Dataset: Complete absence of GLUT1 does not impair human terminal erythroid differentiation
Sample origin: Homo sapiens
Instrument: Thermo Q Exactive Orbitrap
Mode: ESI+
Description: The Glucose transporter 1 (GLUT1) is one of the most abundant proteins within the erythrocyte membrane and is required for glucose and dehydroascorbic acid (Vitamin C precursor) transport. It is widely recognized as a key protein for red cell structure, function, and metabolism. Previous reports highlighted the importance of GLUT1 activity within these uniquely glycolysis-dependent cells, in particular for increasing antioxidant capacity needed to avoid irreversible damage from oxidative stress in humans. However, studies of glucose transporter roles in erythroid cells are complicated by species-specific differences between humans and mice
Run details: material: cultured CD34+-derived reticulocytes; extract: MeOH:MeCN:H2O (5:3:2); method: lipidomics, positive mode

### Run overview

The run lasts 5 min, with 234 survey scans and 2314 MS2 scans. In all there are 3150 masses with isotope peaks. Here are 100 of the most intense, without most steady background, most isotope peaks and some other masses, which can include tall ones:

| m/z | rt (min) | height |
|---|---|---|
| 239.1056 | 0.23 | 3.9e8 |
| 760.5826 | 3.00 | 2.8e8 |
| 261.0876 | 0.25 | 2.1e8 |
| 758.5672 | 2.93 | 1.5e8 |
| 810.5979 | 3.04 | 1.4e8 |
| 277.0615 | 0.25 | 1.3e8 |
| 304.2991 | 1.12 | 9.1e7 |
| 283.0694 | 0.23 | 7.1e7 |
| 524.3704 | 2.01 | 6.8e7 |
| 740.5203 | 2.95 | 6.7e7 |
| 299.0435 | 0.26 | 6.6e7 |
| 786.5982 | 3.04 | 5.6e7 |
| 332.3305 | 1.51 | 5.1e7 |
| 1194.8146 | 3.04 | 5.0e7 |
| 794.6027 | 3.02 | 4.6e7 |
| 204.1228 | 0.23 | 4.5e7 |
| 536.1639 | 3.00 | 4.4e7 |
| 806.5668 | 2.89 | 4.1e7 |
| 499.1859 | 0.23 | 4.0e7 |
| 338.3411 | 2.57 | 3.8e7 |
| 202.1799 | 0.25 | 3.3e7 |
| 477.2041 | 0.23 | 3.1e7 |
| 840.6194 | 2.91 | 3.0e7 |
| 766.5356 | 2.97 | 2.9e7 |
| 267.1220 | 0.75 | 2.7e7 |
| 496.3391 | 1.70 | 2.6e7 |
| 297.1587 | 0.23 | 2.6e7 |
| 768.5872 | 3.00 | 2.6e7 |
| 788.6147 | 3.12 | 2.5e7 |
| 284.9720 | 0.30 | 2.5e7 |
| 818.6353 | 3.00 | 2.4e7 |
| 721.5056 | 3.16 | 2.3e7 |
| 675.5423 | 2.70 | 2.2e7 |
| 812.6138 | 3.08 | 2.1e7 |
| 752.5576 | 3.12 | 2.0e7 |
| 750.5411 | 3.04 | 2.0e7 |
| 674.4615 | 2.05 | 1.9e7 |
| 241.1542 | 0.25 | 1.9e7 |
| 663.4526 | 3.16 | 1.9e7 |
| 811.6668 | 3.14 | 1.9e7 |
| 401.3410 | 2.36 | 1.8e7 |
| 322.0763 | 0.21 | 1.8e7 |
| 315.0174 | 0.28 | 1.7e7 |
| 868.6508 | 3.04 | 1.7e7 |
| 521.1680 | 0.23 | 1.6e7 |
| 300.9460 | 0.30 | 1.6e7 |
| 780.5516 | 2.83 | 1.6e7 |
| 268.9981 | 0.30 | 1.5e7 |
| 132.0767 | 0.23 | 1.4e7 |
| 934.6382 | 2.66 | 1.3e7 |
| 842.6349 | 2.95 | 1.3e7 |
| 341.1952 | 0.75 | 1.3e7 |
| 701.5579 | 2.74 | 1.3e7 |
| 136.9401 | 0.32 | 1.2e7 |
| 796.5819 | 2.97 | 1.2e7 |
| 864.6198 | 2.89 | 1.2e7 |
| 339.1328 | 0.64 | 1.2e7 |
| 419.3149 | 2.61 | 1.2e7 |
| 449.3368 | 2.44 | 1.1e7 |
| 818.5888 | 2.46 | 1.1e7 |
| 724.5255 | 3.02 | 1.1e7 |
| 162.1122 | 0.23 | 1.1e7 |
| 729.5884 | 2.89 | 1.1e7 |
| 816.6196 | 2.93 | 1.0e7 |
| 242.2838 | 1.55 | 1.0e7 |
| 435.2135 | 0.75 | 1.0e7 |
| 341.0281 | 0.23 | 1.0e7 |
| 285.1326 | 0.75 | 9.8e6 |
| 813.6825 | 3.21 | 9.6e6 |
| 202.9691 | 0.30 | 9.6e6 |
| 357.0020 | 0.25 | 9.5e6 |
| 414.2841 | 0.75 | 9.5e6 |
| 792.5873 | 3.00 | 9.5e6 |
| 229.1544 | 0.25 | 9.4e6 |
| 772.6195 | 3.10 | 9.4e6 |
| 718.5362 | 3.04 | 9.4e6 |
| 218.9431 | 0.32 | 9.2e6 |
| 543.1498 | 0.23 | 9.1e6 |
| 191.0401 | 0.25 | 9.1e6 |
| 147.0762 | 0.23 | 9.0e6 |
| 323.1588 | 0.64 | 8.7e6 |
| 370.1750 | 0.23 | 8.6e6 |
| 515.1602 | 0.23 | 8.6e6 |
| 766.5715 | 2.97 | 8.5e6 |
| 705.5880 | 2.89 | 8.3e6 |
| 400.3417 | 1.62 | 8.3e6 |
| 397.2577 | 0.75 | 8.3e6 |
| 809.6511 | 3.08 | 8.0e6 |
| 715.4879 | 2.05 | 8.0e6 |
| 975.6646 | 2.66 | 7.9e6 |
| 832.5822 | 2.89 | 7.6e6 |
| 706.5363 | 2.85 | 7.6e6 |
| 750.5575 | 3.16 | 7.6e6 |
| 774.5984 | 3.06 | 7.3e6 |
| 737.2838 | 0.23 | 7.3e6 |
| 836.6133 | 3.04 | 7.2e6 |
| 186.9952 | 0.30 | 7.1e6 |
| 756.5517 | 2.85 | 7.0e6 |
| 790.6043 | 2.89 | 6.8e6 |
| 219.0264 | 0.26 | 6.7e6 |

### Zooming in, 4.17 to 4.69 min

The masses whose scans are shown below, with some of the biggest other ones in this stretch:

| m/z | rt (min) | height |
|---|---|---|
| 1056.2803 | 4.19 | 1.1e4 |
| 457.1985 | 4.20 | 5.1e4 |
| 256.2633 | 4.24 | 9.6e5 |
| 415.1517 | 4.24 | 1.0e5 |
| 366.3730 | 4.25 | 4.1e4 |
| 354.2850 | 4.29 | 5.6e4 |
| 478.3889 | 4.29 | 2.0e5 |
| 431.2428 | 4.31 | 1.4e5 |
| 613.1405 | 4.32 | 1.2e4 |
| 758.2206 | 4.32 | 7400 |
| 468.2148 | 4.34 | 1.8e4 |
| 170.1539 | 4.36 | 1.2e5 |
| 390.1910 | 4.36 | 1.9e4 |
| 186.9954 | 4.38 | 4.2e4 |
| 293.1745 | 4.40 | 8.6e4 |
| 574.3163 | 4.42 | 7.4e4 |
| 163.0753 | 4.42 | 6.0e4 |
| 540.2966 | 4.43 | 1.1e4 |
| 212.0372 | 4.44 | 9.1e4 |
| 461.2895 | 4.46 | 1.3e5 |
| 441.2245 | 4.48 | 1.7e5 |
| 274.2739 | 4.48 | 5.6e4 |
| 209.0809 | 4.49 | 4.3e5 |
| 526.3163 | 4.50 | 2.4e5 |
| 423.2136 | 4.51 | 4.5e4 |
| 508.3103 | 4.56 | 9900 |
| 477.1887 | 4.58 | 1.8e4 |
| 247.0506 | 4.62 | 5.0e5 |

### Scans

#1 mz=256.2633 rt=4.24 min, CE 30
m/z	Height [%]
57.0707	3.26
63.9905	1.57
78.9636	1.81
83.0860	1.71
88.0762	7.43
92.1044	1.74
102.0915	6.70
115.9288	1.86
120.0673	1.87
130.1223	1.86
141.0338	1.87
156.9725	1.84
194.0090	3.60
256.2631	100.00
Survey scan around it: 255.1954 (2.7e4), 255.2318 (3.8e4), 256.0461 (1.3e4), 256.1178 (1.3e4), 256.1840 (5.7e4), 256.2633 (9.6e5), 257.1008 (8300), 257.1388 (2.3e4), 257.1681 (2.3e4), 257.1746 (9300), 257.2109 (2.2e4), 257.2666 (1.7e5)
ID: Composition C16H34NO+; not identified further. Confidence 0.99.
Peak formulas, by exact mass:
m/z 256.2631 precursor
m/z 130.1223 C7H16NO+
m/z 102.0915 C5H12NO+
m/z 88.0762 C4H10NO+
m/z 83.0860 C6H11+
m/z 57.0707 C4H9+

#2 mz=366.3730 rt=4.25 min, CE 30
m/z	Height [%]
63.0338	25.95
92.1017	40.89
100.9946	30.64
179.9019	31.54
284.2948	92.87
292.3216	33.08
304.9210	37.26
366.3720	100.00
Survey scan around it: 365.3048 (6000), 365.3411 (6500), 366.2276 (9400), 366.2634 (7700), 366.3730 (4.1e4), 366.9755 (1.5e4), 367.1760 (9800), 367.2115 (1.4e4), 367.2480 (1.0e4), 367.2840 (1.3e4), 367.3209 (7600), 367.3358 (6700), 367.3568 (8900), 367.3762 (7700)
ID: Tentative composition C24H48NO+. Some main peaks are unassigned, so the spectrum may be mixed.

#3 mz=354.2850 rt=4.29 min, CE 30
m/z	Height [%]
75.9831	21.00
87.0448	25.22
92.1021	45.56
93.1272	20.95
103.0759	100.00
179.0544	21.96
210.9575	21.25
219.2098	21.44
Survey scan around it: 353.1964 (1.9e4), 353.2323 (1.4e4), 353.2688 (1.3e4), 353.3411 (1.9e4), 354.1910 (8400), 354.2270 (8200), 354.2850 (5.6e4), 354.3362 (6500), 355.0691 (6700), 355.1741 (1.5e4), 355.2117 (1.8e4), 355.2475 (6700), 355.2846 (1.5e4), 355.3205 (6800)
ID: Tentative composition C17H40NO6+. A better scan would help confirm this.

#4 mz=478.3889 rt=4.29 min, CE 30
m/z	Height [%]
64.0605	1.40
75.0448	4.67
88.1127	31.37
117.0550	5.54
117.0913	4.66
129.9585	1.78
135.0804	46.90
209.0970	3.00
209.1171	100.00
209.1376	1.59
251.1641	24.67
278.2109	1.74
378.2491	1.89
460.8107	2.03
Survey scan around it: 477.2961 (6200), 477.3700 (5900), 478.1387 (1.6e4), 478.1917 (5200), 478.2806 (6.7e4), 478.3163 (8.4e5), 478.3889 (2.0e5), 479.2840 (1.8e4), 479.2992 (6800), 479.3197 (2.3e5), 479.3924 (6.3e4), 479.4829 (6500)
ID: Tentative composition C29H52NO4+. Confidence 0.62. The spectrum may be mixed.
Peak formulas, by exact mass:
m/z 251.1641 C15H23O3+
m/z 209.1171 C12H17O3+
m/z 135.0804 C9H11O+
m/z 117.0913 C6H13O2+
m/z 117.0550 C5H9O3+
m/z 88.1127 C5H14N+
m/z 75.0448 C3H7O2+

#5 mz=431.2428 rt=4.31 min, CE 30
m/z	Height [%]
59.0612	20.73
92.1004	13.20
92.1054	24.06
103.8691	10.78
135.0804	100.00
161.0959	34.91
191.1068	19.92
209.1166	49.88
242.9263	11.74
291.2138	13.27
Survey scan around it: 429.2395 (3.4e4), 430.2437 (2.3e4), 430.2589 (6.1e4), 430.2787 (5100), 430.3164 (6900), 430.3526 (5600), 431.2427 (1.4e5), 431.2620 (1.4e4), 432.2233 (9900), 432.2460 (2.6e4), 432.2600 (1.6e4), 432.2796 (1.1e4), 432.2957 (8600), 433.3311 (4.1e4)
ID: Tentative composition C25H35O6+. This ion alone may not settle the call. Confidence 0.76.
Peak formulas, by exact mass:
m/z 191.1068 C12H15O2+
m/z 161.0959 C11H13O+
m/z 135.0804 C9H11O+

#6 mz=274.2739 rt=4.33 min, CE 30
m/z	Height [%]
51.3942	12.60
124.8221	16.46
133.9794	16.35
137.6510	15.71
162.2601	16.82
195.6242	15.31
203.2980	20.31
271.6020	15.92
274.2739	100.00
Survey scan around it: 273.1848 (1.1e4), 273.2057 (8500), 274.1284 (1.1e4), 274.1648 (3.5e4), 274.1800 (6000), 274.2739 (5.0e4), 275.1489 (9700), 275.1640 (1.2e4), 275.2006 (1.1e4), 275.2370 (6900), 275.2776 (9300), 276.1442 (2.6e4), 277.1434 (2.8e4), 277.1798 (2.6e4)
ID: Tentative composition C16H36NO2+. A better scan would help confirm this. Some main peaks are unassigned, so the spectrum may be mixed. The spectrum may be mixed.

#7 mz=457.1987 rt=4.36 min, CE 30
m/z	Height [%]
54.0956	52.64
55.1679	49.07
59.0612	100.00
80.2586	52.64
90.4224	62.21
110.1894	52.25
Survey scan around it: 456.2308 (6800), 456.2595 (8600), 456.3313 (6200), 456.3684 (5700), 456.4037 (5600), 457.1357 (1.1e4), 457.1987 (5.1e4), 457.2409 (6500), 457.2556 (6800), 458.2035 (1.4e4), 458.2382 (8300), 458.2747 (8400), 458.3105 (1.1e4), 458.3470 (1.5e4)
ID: Composition C24H34KO6+; not identified further. This ion alone may not settle the call. Some main peaks are unassigned, so the spectrum may be mixed.

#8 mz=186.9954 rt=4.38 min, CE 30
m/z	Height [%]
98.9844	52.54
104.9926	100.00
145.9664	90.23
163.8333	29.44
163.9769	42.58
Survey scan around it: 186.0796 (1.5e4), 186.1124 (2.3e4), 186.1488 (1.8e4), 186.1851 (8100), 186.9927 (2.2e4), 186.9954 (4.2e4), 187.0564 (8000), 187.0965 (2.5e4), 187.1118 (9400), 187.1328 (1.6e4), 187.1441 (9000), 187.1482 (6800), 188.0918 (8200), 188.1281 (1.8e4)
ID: Likely inorganic or metal-containing ion. Confidence 0.65. The spectrum may be mixed.

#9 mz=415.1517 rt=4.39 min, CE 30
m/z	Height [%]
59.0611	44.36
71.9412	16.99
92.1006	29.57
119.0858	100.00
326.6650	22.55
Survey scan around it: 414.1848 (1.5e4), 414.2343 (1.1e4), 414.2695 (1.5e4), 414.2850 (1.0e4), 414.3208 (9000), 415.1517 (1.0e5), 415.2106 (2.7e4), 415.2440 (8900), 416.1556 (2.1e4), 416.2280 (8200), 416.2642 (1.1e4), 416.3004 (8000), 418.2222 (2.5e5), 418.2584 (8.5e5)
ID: Composition C21H28KO6+; not identified further. This ion alone may not settle the call. Some main peaks are unassigned, so the spectrum may be mixed.

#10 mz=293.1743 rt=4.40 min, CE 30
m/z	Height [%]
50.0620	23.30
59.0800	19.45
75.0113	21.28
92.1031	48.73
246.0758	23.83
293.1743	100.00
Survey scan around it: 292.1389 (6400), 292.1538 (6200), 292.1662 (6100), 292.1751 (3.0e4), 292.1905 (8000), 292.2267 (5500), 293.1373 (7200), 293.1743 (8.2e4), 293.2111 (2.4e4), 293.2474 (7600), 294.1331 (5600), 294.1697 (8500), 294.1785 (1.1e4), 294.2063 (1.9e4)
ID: Tentative composition C17H25O4+. A better scan would help confirm this. Some main peaks are unassigned, so the spectrum may be mixed.

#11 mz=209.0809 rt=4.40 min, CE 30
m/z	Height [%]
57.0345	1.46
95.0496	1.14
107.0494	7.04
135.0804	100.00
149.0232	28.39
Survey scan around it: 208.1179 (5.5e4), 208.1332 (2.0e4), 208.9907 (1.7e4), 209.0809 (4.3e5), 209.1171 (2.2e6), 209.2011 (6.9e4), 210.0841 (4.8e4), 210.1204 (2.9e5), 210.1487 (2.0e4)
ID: Likely formula C11H12O4 ([M+H]+, ion C11H13O4+). Confidence 0.79. The spectrum may be mixed.
Peak formulas, by exact mass:
m/z 149.0232 C8H5O3+ loss of C3H8O
m/z 135.0804 C9H11O+ loss of C2H2O3
m/z 107.0494 C7H7O+

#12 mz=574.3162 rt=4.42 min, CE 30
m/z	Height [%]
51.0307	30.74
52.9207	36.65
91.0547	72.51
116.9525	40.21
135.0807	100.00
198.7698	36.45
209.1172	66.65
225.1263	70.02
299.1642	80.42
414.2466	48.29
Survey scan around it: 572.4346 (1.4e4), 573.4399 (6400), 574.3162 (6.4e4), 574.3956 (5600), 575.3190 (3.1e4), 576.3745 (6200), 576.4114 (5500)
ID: Tentatively CC(C)(c1ccc(OCC(O)COCc2ccccc2)cc1)c1ccc(OCC(O)COCc2ccccc2)cc1 (C35H40O6, [M+NH4]+). A better scan would help confirm this. Confidence 0.66.
Candidates for C35H40O6 [M+NH4]+, with the chance of each:
CC(C)(c1ccc(OCC(O)COCc2ccccc2)cc1)c1ccc(OCC(O)COCc2ccccc2)cc1 66%
not listed 34%
Peak formulas, by exact mass:
m/z 299.1642 C19H23O3+
m/z 209.1172 C12H17O3+
m/z 135.0807 C9H11O+
m/z 91.0547 C7H7+

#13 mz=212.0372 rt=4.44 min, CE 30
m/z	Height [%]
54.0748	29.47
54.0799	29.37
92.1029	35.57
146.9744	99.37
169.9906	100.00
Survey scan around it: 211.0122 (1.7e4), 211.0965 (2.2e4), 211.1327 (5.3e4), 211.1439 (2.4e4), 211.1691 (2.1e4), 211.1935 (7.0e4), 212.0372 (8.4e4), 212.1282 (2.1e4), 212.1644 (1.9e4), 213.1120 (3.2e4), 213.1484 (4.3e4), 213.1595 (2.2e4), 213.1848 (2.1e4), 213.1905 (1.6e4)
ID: Likely iron adduct ion: FeC8H14NO2+. A better scan would help confirm this. Confidence 0.70.

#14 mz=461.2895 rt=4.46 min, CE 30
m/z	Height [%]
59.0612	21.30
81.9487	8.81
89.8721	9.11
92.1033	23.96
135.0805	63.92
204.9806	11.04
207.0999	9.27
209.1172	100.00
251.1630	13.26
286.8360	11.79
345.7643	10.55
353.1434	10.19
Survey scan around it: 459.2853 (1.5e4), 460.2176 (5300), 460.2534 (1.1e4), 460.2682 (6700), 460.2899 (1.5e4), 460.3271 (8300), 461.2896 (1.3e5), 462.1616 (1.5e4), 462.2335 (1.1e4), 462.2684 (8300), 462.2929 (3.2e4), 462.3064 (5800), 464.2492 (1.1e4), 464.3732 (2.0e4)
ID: Tentative composition C27H41O6+. This ion alone may not settle the call. Confidence 0.76.
Peak formulas, by exact mass:
m/z 209.1172 C12H17O3+
m/z 135.0805 C9H11O+

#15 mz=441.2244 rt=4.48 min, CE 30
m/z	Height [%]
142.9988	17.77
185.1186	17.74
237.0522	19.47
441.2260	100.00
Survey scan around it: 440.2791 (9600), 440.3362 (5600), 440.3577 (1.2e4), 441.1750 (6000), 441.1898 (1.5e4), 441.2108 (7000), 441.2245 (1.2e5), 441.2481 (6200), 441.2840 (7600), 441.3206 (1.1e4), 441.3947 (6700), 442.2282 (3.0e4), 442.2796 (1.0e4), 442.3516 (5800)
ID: Tentative composition C24H34NaO6+. Confidence 0.54.
Candidates for C24H34O6 [M+Na]+, with the chance of each:
COCC(Cc1ccc(OC)c(OC)c1)C(COC)Cc1ccc(OC)c(OC)c1 30%
not listed 70%
Peak formulas, by exact mass:
m/z 441.2260 precursor
m/z 237.0522 C13H10NaO3+
m/z 185.1186 C10H17O3+
m/z 142.9988 C5H3O5+

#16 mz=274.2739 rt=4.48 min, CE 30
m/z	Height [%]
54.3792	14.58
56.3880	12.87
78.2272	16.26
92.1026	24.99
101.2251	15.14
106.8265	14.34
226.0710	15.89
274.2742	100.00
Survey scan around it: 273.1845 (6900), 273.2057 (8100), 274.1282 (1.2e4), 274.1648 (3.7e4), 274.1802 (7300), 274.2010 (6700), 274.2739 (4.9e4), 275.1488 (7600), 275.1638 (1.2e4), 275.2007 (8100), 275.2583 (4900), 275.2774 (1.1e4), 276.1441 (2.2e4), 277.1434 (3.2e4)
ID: Tentative composition C16H36NO2+. A better scan would help confirm this. Some main peaks are unassigned, so the spectrum may be mixed. The spectrum may be mixed.

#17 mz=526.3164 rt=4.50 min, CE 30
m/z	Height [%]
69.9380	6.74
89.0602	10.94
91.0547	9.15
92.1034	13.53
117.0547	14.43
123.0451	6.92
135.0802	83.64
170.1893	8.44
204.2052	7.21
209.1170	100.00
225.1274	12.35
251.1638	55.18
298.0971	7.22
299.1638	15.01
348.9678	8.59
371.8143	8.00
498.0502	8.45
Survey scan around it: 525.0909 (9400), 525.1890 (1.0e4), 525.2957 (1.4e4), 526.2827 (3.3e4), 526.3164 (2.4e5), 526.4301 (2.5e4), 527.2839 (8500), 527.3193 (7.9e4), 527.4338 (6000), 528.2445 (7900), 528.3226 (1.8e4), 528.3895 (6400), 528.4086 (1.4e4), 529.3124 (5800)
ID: Likely formula C31H40O6 ([M+NH4]+, ion C31H44NO6+). Confidence 0.91.
Candidates for C31H40O6 [M+NH4]+, with the chance of each:
CC(C)OCC(O)COc1ccc(C(C)(C)c2ccc(OCC(O)COCc3ccccc3)cc2)cc1 (in silico) 21%
not listed 79%
Peak formulas, by exact mass:
m/z 299.1638 C19H23O3+
m/z 251.1638 C15H23O3+
m/z 225.1274 C16H17O+
m/z 209.1170 C12H17O3+
m/z 135.0802 C9H11O+
m/z 123.0451 C7H7O2+
m/z 117.0547 C5H9O3+
m/z 91.0547 C7H7+

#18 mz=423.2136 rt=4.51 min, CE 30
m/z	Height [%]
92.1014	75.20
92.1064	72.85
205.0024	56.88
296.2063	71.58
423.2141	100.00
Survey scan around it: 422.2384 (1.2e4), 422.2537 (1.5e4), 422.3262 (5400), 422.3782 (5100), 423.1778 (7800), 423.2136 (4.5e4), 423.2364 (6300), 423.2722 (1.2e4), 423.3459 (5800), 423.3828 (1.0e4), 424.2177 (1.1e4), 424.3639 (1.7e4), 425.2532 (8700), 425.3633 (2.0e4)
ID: Composition C24H32NaO5+; not identified further. This ion alone may not settle the call. Some main peaks are unassigned, so the spectrum may be mixed. The spectrum may be mixed.

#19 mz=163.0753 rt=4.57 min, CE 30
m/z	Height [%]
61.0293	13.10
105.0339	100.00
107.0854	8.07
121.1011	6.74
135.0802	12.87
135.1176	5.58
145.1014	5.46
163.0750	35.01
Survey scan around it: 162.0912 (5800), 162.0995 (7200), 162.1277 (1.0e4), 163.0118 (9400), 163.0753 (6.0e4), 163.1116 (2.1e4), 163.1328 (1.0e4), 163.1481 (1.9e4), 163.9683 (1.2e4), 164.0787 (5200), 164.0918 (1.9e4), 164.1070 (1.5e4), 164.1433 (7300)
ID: Composition C10H11O2+; not identified further. Confidence 1.00.
Candidates for C10H10O2 [M+H]+, with the chance of each:
Allyl benzoate, C=CCOC(=O)c1ccccc1 38%
Benzoylacetone, CC(=O)CC(=O)c1ccccc1 10%
cyclopropyl benzoate, O=C(OC1CC1)c1ccccc1 6%
not listed 46%
Peak formulas, by exact mass:
m/z 163.0750 precursor
m/z 135.0802 C9H11O+ loss of CO
m/z 107.0854 C8H11+ loss of C2O2
m/z 105.0339 C7H5O+ loss of C3H6O
m/z 61.0293 C2H5O2+

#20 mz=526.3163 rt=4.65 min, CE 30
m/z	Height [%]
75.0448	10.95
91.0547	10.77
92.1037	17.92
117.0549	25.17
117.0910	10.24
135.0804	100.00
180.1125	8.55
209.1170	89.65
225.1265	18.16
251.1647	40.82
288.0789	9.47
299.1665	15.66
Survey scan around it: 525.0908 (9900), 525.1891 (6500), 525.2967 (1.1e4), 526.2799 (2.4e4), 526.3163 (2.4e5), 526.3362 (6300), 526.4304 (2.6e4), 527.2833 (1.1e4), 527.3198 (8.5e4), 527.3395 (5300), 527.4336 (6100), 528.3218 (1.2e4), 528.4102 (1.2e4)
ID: Likely formula C31H40O6 ([M+NH4]+, ion C31H44NO6+). Confidence 0.93.
Candidates for C31H40O6 [M+NH4]+, with the chance of each:
CC(C)OCC(O)COc1ccc(C(C)(C)c2ccc(OCC(O)COCc3ccccc3)cc2)cc1 (in silico) 21%
not listed 79%
Peak formulas, by exact mass:
m/z 299.1665 C19H23O3+
m/z 251.1647 C15H23O3+
m/z 209.1170 C12H17O3+
m/z 135.0804 C9H11O+
m/z 117.0910 C6H13O2+
m/z 117.0549 C5H9O3+
m/z 91.0547 C7H7+
m/z 75.0448 C3H7O2+

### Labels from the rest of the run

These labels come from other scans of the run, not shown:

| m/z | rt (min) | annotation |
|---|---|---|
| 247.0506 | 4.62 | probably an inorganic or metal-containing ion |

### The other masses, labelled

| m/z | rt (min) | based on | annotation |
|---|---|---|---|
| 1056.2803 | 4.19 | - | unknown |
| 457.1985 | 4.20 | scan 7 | probably C24H34KO6+ (the spectrum may be mixed) |
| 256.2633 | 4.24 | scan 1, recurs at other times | C16H34NO+ (perhaps background, or a peak's tail) |
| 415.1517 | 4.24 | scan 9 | probably C21H28KO6+ (the spectrum may be mixed) |
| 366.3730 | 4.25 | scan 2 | tentatively C24H48NO+ (the spectrum may be mixed) |
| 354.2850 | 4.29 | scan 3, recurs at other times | tentatively C17H40NO6+ (perhaps background, or a peak's tail) |
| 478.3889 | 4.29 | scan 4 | tentatively C29H52NO4+ (the spectrum may be mixed) |
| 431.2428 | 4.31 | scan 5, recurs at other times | tentatively C25H35O6+ (perhaps background, or a peak's tail) |
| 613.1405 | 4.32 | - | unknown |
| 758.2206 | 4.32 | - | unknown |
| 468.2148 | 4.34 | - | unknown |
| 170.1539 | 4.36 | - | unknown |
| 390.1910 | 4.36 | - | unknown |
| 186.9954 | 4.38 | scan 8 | probably an inorganic or metal-containing ion |
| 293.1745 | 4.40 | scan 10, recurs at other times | tentatively C17H25O4+ (the spectrum may be mixed) (perhaps background, or a peak's tail) |
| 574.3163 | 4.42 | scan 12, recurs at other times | tentatively CC(C)(c1ccc(OCC(O)COCc2ccccc2)cc1)c1ccc(OCC(O)COCc2ccccc2)cc1, C35H40O6 [M+NH4]+ (perhaps background, or a peak's tail) |
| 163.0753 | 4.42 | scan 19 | C10H11O2+ |
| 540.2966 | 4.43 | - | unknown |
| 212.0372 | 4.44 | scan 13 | probably an iron adduct ion |
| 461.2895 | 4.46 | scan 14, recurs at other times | tentatively C27H41O6+ (perhaps background, or a peak's tail) |
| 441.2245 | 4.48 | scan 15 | tentatively C24H34NaO6+ |
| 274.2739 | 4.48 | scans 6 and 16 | tentatively C16H36NO2+ (the spectrum may be mixed) |
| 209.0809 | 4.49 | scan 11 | probably C11H12O4 [M+H]+ (the spectrum may be mixed) |
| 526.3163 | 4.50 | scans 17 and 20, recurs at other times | probably C31H40O6 [M+NH4]+ (perhaps background, or a peak's tail) |
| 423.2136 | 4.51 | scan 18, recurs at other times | probably C24H32NaO5+ (the spectrum may be mixed) (perhaps background, or a peak's tail) |
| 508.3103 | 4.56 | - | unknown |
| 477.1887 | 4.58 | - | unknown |